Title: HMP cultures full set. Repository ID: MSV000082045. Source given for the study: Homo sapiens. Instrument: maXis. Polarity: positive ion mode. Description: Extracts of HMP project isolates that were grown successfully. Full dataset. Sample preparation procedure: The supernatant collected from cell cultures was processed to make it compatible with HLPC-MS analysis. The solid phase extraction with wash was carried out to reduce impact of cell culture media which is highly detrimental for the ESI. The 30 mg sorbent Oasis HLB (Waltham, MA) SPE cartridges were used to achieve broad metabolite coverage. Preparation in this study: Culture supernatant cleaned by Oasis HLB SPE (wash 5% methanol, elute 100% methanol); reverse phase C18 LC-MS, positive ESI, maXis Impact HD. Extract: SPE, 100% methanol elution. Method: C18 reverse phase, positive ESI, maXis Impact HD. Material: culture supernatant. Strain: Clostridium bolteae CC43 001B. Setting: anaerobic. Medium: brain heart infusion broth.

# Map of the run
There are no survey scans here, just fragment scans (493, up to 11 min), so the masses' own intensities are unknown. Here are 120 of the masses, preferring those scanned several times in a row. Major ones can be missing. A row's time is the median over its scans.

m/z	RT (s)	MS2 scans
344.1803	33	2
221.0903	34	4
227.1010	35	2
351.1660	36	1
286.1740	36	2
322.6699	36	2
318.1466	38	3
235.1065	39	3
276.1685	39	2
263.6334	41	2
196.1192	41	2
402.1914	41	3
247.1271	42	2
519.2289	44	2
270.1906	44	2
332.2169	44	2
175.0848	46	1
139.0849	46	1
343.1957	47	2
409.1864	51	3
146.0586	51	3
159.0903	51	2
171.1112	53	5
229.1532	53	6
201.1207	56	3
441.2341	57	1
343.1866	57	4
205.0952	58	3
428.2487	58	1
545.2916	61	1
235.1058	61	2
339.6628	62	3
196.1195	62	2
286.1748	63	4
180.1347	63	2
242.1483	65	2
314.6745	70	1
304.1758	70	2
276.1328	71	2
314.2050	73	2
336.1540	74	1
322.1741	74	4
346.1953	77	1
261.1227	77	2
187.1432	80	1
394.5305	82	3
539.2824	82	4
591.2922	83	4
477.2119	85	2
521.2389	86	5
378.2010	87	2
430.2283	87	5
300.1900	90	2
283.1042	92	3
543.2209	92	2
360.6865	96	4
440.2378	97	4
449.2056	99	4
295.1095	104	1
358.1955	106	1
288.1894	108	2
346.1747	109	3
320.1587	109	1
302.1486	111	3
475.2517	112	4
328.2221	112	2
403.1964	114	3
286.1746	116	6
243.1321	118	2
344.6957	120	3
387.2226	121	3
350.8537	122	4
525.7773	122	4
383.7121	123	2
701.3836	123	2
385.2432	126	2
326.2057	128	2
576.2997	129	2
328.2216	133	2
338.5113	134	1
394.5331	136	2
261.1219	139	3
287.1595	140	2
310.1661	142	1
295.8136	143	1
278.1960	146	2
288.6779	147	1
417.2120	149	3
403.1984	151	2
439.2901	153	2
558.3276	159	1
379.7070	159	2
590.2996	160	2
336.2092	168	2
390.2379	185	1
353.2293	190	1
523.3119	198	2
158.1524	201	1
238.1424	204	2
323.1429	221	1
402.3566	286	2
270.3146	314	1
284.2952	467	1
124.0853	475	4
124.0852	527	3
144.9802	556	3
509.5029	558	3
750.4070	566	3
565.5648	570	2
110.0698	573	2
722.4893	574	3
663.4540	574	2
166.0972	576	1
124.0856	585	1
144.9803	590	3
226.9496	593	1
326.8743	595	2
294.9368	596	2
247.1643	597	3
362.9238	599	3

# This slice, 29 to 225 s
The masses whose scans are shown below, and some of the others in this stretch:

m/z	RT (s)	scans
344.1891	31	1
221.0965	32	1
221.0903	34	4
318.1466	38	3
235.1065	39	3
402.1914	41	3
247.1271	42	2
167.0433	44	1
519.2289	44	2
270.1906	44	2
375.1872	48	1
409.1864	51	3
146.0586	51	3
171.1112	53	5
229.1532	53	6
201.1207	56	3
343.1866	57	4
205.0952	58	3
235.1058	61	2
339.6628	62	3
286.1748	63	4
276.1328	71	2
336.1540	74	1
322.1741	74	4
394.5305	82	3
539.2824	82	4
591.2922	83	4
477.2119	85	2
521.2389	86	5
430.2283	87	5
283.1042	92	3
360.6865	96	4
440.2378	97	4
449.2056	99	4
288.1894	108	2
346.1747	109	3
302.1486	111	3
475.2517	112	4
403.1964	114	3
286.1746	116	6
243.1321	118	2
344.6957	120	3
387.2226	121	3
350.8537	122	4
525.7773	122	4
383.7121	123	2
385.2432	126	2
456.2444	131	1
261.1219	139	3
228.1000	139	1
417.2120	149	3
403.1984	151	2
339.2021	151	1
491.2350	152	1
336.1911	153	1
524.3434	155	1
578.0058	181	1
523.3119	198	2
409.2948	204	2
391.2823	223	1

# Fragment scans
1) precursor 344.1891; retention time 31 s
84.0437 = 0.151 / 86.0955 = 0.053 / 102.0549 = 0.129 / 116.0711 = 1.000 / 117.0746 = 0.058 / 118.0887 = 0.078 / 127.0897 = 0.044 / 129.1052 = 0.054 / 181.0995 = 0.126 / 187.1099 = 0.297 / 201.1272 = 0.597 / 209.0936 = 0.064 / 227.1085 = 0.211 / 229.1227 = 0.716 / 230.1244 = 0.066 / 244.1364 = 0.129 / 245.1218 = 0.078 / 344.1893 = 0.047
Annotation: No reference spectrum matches. Tentative formulas, best first: C17H30NO4S+, score 0.72. If right, neutral C17H29NO4S, [M+H]+. Under C17H30NO4S+: peaks explained: 244.1364 C12H22NO2S+, 229.1227 C15H17O2+, 227.1085 C12H19O2S+, 201.1272 C14H17O+, 187.1099 C13H15O+, 181.0995 C14H13+, 116.0711 C5H10NO2+, 102.0549 C4H8NO2+, 86.0955 C5H12N+, 84.0437 C4H6NO+.

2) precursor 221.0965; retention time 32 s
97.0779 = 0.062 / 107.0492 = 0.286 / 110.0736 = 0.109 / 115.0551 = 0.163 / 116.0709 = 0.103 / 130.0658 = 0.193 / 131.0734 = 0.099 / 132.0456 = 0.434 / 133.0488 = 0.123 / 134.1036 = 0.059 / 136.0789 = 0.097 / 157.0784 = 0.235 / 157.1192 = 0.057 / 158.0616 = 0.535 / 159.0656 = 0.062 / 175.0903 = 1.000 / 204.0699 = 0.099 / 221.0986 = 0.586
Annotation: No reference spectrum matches. No formula scored well. Neutral losses: CH2O2 to 175.0903. Low-mass fragments fit 116.0709 C5H10NO2+, 115.0551 C9H7+.

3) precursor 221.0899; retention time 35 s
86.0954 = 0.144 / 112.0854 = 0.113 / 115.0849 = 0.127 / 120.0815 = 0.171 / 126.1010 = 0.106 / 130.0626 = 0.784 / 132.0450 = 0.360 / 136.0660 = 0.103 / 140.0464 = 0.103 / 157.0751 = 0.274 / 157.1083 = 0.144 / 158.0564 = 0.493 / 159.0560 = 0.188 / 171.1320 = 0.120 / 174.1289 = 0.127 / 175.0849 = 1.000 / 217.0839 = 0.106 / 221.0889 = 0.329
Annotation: C9H14N2NaO3+; most likely C9H14N2O3 as [M+Na]+. No structure assigned.
Annotated peaks: 221.0889 C9H14N2NaO3+ precursor | 175.0849 C8H12N2NaO+ (loss of CH2O2) | 158.0564 C8H9NNaO+ (loss of CH5NO2) | 132.0450 C8H6NO+ | 130.0626 C7H9NNa+ (loss of C2H5NO3) | 86.0954 C5H12N+

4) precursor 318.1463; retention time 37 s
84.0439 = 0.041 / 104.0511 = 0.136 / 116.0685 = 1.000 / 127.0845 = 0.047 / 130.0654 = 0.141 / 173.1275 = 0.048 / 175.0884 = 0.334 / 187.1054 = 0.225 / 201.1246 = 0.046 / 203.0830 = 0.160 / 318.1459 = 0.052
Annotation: The ion is C13H24N3O4S+. This scan alone may not settle the call. Some main peaks are unassigned, so the spectrum may be mixed.

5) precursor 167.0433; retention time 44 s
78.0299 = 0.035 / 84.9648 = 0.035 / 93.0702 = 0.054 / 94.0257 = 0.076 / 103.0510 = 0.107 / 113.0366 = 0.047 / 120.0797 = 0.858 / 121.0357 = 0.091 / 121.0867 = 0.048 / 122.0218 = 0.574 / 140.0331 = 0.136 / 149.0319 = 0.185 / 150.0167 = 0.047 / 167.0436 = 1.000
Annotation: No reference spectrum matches. No formula scored well. Neutral losses: H2O to 149.0319, HCN to 140.0331, CH3NO to 122.0218.

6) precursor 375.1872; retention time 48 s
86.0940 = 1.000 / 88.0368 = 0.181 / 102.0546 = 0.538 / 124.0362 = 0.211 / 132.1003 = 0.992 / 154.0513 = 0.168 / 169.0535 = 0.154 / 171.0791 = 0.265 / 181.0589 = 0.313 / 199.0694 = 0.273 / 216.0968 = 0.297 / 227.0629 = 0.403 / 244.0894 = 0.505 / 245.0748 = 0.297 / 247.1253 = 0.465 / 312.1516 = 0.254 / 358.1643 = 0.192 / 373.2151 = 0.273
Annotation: Best ion formula, uncertain: C15H27N4O7+.
Annotated peaks: 245.0748 C9H13N2O6+ | 227.0629 C4H11N4O7+ | 216.0968 C8H14N3O4+ | 199.0694 C8H11N2O4+ | 181.0589 C8H9N2O3+ | 171.0791 C12H11O+ | 154.0513 C10H6N2+• | 102.0546 C4H8NO2+
Chance of each structure for C15H26N4O7 [M+H]+: Glu-Asn-Ile, CCC(C)C(NC(=O)C(CC(N)=O)NC(=O)C(N)CCC(=O)O)C(=O)O (0.14) | Gln-Asp-Ile, CCC(C)C(NC(=O)C(CC(=O)O)NC(=O)C(N)CCC(N)=O)C(=O)O (0.07) | none of these (0.79)

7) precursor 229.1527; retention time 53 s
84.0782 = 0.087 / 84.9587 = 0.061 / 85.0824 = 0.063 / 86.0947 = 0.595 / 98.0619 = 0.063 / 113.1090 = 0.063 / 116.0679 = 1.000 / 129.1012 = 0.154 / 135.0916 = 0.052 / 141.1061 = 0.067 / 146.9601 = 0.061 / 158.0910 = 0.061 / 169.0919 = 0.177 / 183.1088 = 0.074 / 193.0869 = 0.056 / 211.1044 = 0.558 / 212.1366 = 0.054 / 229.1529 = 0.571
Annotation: Best ion formula, uncertain: C11H21N2O3+. This scan alone may not settle the call. Some main peaks are unassigned, so the spectrum may be mixed.

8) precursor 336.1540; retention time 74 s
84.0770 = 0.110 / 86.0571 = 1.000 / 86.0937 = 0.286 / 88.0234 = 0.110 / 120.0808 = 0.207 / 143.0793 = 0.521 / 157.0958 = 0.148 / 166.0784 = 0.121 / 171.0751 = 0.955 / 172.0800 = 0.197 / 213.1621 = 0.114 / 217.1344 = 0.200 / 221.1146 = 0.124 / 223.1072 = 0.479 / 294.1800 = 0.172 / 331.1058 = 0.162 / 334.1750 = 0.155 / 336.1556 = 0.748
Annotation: Best ion formula, uncertain: C16H22N3O5+. This scan alone may not settle the call.

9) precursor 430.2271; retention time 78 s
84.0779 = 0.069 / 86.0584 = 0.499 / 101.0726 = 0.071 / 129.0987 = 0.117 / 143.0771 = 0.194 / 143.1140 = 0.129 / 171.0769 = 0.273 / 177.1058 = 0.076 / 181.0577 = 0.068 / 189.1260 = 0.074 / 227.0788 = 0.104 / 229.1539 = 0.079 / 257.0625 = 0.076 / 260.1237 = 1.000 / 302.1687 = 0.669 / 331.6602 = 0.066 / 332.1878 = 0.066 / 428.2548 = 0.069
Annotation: C18H32N5O7+; most likely C18H31N5O7 as [M+H]+. No structure assigned. Class: Carboxylic acids and derivatives.
Annotated peaks: 302.1687 C13H24N3O5+ | 260.1237 C10H18N3O5+ | 229.1539 C11H21N2O3+ | 189.1260 C13H17O+ | 171.0769 C7H11N2O3+

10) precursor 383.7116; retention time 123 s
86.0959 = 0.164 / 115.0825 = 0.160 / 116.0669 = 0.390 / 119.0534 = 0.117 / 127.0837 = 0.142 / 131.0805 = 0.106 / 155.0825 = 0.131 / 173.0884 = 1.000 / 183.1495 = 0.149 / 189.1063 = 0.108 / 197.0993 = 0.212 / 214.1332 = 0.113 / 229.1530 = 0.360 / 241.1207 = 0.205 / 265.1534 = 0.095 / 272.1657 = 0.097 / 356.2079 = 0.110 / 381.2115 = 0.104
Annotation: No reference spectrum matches. No formula scored well. Low-mass fragments fit 131.0805 C5H11N2O2+, 86.0959 C5H12N+.

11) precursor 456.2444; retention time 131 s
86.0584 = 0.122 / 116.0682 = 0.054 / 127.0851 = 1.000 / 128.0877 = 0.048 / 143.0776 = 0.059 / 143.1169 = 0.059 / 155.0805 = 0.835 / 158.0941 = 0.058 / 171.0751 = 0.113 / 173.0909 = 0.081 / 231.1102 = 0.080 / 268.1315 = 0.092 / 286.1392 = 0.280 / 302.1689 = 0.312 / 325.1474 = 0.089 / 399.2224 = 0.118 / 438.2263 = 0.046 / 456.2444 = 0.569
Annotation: C20H34N5O7+; most likely C20H33N5O7 as [M+H]+. No structure assigned. Class: Polypeptides.
Annotated peaks: 456.2444 C20H34N5O7+ precursor | 399.2224 C18H31N4O6+ (loss of C2H3NO) | 325.1474 C14H21N4O5+ | 302.1689 C13H24N3O5+ | 286.1392 C12H20N3O5+ | 268.1315 C17H18NO2+ | 173.0909 C7H13N2O3+ | 171.0751 C7H11N2O3+ | 155.0805 C7H11N2O2+ | 143.1169 C7H15N2O+

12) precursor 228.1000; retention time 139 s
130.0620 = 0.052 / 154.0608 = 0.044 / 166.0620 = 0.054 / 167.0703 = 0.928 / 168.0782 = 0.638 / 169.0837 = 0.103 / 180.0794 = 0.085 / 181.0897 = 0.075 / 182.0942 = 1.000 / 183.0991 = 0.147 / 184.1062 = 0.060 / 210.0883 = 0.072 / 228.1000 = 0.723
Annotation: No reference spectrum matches. No formula scored well. Neutral losses: CH2O2 to 182.0942, C2H4O2 to 168.0782.

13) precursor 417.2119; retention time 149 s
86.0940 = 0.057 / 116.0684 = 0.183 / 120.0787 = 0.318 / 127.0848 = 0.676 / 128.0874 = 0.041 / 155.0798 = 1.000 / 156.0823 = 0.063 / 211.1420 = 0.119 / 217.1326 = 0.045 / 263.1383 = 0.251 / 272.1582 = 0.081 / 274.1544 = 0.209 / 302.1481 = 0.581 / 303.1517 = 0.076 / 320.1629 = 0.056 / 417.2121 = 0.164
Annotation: C21H29N4O5+; most likely C21H28N4O5 as [M+H]+. No structure assigned. Class: Polypeptides.
Annotated peaks: 417.2121 C21H29N4O5+ precursor | 302.1481 C16H20N3O3+ | 274.1544 C15H20N3O2+ | 272.1582 C12H22N3O4+ | 263.1383 C14H19N2O3+ | 217.1326 C13H17N2O+ | 211.1420 C11H19N2O2+ | 155.0798 C7H11N2O2+
Chance of each structure for C21H28N4O5 [M+H]+: NCC(=O)N1CCCC1C(=O)NC(Cc1ccccc1)C(=O)N1CCCC1C(=O)O (in silico) (0.21) | none of these (0.79)

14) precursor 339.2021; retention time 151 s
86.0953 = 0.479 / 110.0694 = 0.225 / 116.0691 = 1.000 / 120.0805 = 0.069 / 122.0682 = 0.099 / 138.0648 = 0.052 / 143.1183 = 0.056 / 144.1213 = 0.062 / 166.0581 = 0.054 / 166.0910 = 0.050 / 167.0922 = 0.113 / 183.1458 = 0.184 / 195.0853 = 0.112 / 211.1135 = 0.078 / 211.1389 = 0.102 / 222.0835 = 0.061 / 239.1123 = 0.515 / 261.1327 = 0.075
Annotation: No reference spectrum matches. Tentative formulas, best first: C16H27N4O4+, score 0.09. Low-mass fragments fit 143.1183 C7H15N2O+, 116.0691 C5H10NO2+, 86.0953 C5H12N+.

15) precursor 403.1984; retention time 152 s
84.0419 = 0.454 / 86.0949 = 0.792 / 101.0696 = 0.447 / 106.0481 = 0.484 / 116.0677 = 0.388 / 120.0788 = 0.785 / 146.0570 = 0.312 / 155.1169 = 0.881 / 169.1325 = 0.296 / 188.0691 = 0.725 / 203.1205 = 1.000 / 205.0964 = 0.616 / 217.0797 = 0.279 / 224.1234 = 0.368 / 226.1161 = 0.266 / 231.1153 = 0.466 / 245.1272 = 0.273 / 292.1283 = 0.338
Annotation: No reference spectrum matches. No formula scored well. Low-mass fragments fit 101.0696 C4H9N2O+.

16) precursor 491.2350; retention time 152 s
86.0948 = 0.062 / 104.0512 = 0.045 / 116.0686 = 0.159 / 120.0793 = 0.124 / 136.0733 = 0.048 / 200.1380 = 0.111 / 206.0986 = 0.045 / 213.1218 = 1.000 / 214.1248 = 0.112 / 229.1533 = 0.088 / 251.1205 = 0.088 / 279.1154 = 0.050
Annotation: Best ion formula, uncertain: C24H35N4O5S+. This scan alone may not settle the call.
Annotated peaks: 251.1205 C13H19N2OS+ | 229.1533 C11H21N2O3+ | 213.1218 C10H17N2O3+ | 206.0986 C12H16NS+ | 200.1380 C9H18N3O2+
Chance of each structure for C24H34N4O5S [M+H]+: CSCCC(N)C(=O)NC(Cc1ccccc1)C(=O)N1CCCC1C(=O)N1CCCC1C(=O)O (in silico) (0.11) | none of these (0.89)

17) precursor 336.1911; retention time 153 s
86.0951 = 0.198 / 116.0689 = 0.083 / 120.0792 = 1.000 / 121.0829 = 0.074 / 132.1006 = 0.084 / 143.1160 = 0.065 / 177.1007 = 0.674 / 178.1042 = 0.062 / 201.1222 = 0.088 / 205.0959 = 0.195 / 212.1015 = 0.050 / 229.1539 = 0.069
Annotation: C17H26N3O4+; most likely C17H25N3O4 as [M+H]+. No structure assigned.
Annotated peaks: 229.1539 C11H21N2O3+ | 212.1015 C9H14N3O3+ | 205.0959 C11H13N2O2+ | 201.1222 C9H17N2O3+ | 177.1007 C10H13N2O+ | 132.1006 C6H14NO2+ | 86.0951 C5H12N+
Chance of each structure for C17H25N3O4 [M+H]+: Gly-Phe-Leu, CC(C)CC(NC(=O)C(Cc1ccccc1)NC(=O)CN)C(=O)O (0.20) | Gly-Phe-Ile, CCC(C)C(NC(=O)C(Cc1ccccc1)NC(=O)CN)C(=O)O (0.06) | Phe-Gly-Leu, CC(C)CC(NC(=O)CNC(=O)C(N)Cc1ccccc1)C(=O)O (0.03) | none of these (0.71)

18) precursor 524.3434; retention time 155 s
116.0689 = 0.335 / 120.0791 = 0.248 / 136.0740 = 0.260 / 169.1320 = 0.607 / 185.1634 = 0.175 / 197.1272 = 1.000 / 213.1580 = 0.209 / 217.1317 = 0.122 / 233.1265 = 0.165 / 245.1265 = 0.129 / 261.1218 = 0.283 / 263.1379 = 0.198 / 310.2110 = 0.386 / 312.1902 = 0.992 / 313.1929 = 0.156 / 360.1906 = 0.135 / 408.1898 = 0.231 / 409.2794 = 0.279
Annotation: C26H46N5O6+; most likely C26H45N5O6 as [M+H]+. No structure assigned. Class: Polypeptides.
Annotated peaks: 409.2794 C21H37N4O4+ | 360.1906 C21H28O5+• | 312.1902 C15H26N3O4+ | 310.2110 C16H28N3O3+ | 263.1379 C14H19N2O3+ | 261.1218 C14H17N2O3+ | 197.1272 C10H17N2O2+ | 185.1634 C10H21N2O+ | 136.0740 C6H8N4+•
Chance of each structure for C26H45N5O6 [M+H]+: CC(C)CC(NC(=O)C(N)C(C)C)C(=O)N1CCCC1C(=O)NC(C(=O)N1CCCC1C(=O)O)C(C)C (0.45) | CCC(C)C(NC(=O)C(N)C(C)C)C(=O)N1CCCC1C(=O)NC(C(=O)N1CCCC1C(=O)O)C(C)C (in silico) (0.05) | none of these (0.50)

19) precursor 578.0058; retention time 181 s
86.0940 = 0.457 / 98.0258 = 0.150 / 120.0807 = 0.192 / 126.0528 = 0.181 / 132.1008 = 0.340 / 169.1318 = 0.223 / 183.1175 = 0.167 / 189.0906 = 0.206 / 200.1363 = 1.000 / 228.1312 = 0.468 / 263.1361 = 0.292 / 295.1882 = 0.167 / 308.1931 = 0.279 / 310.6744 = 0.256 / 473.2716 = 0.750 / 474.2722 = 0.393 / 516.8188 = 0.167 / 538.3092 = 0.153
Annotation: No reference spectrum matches. No formula scored well.

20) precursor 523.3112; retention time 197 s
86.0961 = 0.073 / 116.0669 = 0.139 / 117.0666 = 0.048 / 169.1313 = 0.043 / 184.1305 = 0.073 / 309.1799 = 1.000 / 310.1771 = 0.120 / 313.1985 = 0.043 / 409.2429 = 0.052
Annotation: C26H43N4O7+; most likely C26H42N4O7 as [M+H]+. No structure assigned. This scan alone may not settle the call.
Annotated peaks: 409.2429 C20H33N4O5+ | 309.1799 C16H25N2O4+ | 117.0666 C4H9N2O2+ | 86.0961 C5H12N+

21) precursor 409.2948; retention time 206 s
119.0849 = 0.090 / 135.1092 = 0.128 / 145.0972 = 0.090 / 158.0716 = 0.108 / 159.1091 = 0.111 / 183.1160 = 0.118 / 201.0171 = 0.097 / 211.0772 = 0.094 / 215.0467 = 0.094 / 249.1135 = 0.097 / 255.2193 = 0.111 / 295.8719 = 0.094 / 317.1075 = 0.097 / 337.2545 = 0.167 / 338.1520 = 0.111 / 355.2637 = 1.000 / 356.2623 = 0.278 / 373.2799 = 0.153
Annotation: The ion is C24H41O5+. Class: Steroids and steroid derivatives.
Annotated peaks: 355.2637 C24H35O2+ (loss of 3 H2O) | 183.1160 C14H15+ | 158.0716 C11H10O+• | 119.0849 C9H11+
Chance of each structure for C24H40O5 [M+H]+: cholic acid, CC(CCC(=O)O)C1CCC2C3C(O)CC4CC(O)CCC4(C)C3CC(O)C12C (0.25) | Muricholic acid, CC(CCC(=O)O)C1CCC2C3C(O)C(O)C4CC(O)CCC4(C)C3CCC12C (0.06) | none of these (0.69)

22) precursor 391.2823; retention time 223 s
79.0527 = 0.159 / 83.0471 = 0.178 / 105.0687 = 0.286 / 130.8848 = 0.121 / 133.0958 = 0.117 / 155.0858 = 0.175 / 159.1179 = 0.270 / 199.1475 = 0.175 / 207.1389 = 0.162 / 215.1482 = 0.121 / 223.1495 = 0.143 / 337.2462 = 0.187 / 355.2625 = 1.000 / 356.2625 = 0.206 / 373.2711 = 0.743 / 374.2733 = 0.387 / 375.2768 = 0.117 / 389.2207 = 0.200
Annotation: The ion is C24H39O4+. Class: Steroids and steroid derivatives.
Annotated peaks: 373.2711 C24H37O3+ (loss of H2O) | 355.2625 C24H35O2+ (loss of 2 H2O) | 207.1389 C13H19O2+ | 199.1475 C15H19+ | 155.0858 C12H11+ | 105.0687 C8H9+

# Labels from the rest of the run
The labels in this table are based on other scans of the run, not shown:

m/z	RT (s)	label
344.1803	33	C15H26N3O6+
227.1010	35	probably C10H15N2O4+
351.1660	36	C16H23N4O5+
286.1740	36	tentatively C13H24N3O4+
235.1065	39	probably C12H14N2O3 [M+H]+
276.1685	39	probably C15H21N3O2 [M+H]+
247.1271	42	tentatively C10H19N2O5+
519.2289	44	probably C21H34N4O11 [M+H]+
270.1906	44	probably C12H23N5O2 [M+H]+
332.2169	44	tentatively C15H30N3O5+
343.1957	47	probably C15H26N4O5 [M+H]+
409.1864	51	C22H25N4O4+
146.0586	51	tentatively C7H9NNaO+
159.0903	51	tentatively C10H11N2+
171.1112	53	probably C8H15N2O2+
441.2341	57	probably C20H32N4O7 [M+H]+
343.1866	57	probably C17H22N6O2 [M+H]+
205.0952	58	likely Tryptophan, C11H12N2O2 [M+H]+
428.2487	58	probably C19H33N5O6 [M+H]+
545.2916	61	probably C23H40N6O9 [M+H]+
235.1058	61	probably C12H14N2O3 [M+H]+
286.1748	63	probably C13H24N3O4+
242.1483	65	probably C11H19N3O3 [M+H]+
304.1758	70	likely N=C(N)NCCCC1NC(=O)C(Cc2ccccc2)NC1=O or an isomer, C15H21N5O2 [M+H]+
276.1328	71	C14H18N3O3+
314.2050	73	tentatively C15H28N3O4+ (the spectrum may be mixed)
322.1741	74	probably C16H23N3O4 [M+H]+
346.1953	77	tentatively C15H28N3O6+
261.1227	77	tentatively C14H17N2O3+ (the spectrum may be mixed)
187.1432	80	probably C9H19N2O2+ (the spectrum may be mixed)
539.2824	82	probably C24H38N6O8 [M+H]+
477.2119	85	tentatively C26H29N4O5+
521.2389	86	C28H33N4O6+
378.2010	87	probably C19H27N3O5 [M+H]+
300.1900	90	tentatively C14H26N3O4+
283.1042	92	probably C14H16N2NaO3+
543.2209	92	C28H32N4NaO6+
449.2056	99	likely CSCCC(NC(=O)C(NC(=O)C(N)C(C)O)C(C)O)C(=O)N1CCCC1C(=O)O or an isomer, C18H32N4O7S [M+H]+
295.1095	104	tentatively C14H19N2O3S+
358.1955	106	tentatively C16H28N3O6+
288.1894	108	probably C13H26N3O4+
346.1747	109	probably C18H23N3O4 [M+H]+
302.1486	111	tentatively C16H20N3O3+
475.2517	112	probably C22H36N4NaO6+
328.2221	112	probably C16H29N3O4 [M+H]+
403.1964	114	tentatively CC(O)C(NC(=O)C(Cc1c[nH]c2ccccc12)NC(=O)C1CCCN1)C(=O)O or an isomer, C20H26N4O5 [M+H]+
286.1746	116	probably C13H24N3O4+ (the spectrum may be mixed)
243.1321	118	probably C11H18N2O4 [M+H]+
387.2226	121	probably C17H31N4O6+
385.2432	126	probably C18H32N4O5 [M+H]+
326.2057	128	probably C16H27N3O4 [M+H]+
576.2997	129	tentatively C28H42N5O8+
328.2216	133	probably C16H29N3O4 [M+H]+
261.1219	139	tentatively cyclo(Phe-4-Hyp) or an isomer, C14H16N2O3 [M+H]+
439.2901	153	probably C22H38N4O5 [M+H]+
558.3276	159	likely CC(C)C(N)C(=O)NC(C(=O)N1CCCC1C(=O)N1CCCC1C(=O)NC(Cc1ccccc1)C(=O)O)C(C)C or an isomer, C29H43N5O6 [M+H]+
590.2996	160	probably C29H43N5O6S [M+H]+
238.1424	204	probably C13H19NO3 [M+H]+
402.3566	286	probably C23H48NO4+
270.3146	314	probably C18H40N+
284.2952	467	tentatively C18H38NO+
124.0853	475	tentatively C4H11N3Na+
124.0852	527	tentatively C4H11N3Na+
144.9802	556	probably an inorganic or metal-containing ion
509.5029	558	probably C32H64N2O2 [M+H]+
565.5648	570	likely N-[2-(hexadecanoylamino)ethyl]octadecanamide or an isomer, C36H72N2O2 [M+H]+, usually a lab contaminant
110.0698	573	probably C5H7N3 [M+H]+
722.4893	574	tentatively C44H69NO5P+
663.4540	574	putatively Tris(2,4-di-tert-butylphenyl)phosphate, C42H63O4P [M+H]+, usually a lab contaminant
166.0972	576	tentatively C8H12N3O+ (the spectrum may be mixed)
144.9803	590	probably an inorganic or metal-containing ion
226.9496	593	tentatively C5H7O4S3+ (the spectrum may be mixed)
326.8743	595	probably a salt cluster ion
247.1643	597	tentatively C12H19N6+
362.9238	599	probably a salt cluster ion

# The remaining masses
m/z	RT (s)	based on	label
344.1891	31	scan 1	unlabelled
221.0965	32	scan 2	unlabelled
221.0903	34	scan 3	probably C9H14N2O3 [M+Na]+
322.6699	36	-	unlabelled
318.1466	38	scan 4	probably C13H24N3O4S+ (the spectrum may be mixed)
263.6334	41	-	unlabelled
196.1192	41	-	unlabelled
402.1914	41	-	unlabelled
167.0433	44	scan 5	unlabelled
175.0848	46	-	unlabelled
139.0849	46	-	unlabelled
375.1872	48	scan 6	tentatively C15H27N4O7+
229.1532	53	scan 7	tentatively C11H21N2O3+ (the spectrum may be mixed)
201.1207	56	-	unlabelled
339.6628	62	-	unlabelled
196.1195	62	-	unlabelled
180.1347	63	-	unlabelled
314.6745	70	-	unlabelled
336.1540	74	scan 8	tentatively C16H22N3O5+
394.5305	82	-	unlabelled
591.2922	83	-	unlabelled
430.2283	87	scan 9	probably C18H31N5O7 [M+H]+
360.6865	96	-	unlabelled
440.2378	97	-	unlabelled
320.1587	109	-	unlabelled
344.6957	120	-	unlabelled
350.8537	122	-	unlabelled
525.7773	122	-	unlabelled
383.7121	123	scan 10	unlabelled
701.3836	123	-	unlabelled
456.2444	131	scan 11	probably C20H33N5O7 [M+H]+
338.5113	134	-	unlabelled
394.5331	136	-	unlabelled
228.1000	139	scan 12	unlabelled
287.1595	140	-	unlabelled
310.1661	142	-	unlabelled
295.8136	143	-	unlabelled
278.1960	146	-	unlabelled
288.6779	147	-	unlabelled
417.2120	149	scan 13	probably C21H28N4O5 [M+H]+
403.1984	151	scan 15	unlabelled
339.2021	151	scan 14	unlabelled
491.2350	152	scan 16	tentatively C24H35N4O5S+
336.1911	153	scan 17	probably C17H25N3O4 [M+H]+
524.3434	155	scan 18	probably C26H45N5O6 [M+H]+
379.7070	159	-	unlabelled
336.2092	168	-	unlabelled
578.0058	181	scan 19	unlabelled
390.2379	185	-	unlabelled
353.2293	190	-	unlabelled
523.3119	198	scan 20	probably C26H42N4O7 [M+H]+
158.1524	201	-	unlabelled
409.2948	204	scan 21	C24H41O5+
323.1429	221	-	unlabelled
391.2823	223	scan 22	C24H39O4+
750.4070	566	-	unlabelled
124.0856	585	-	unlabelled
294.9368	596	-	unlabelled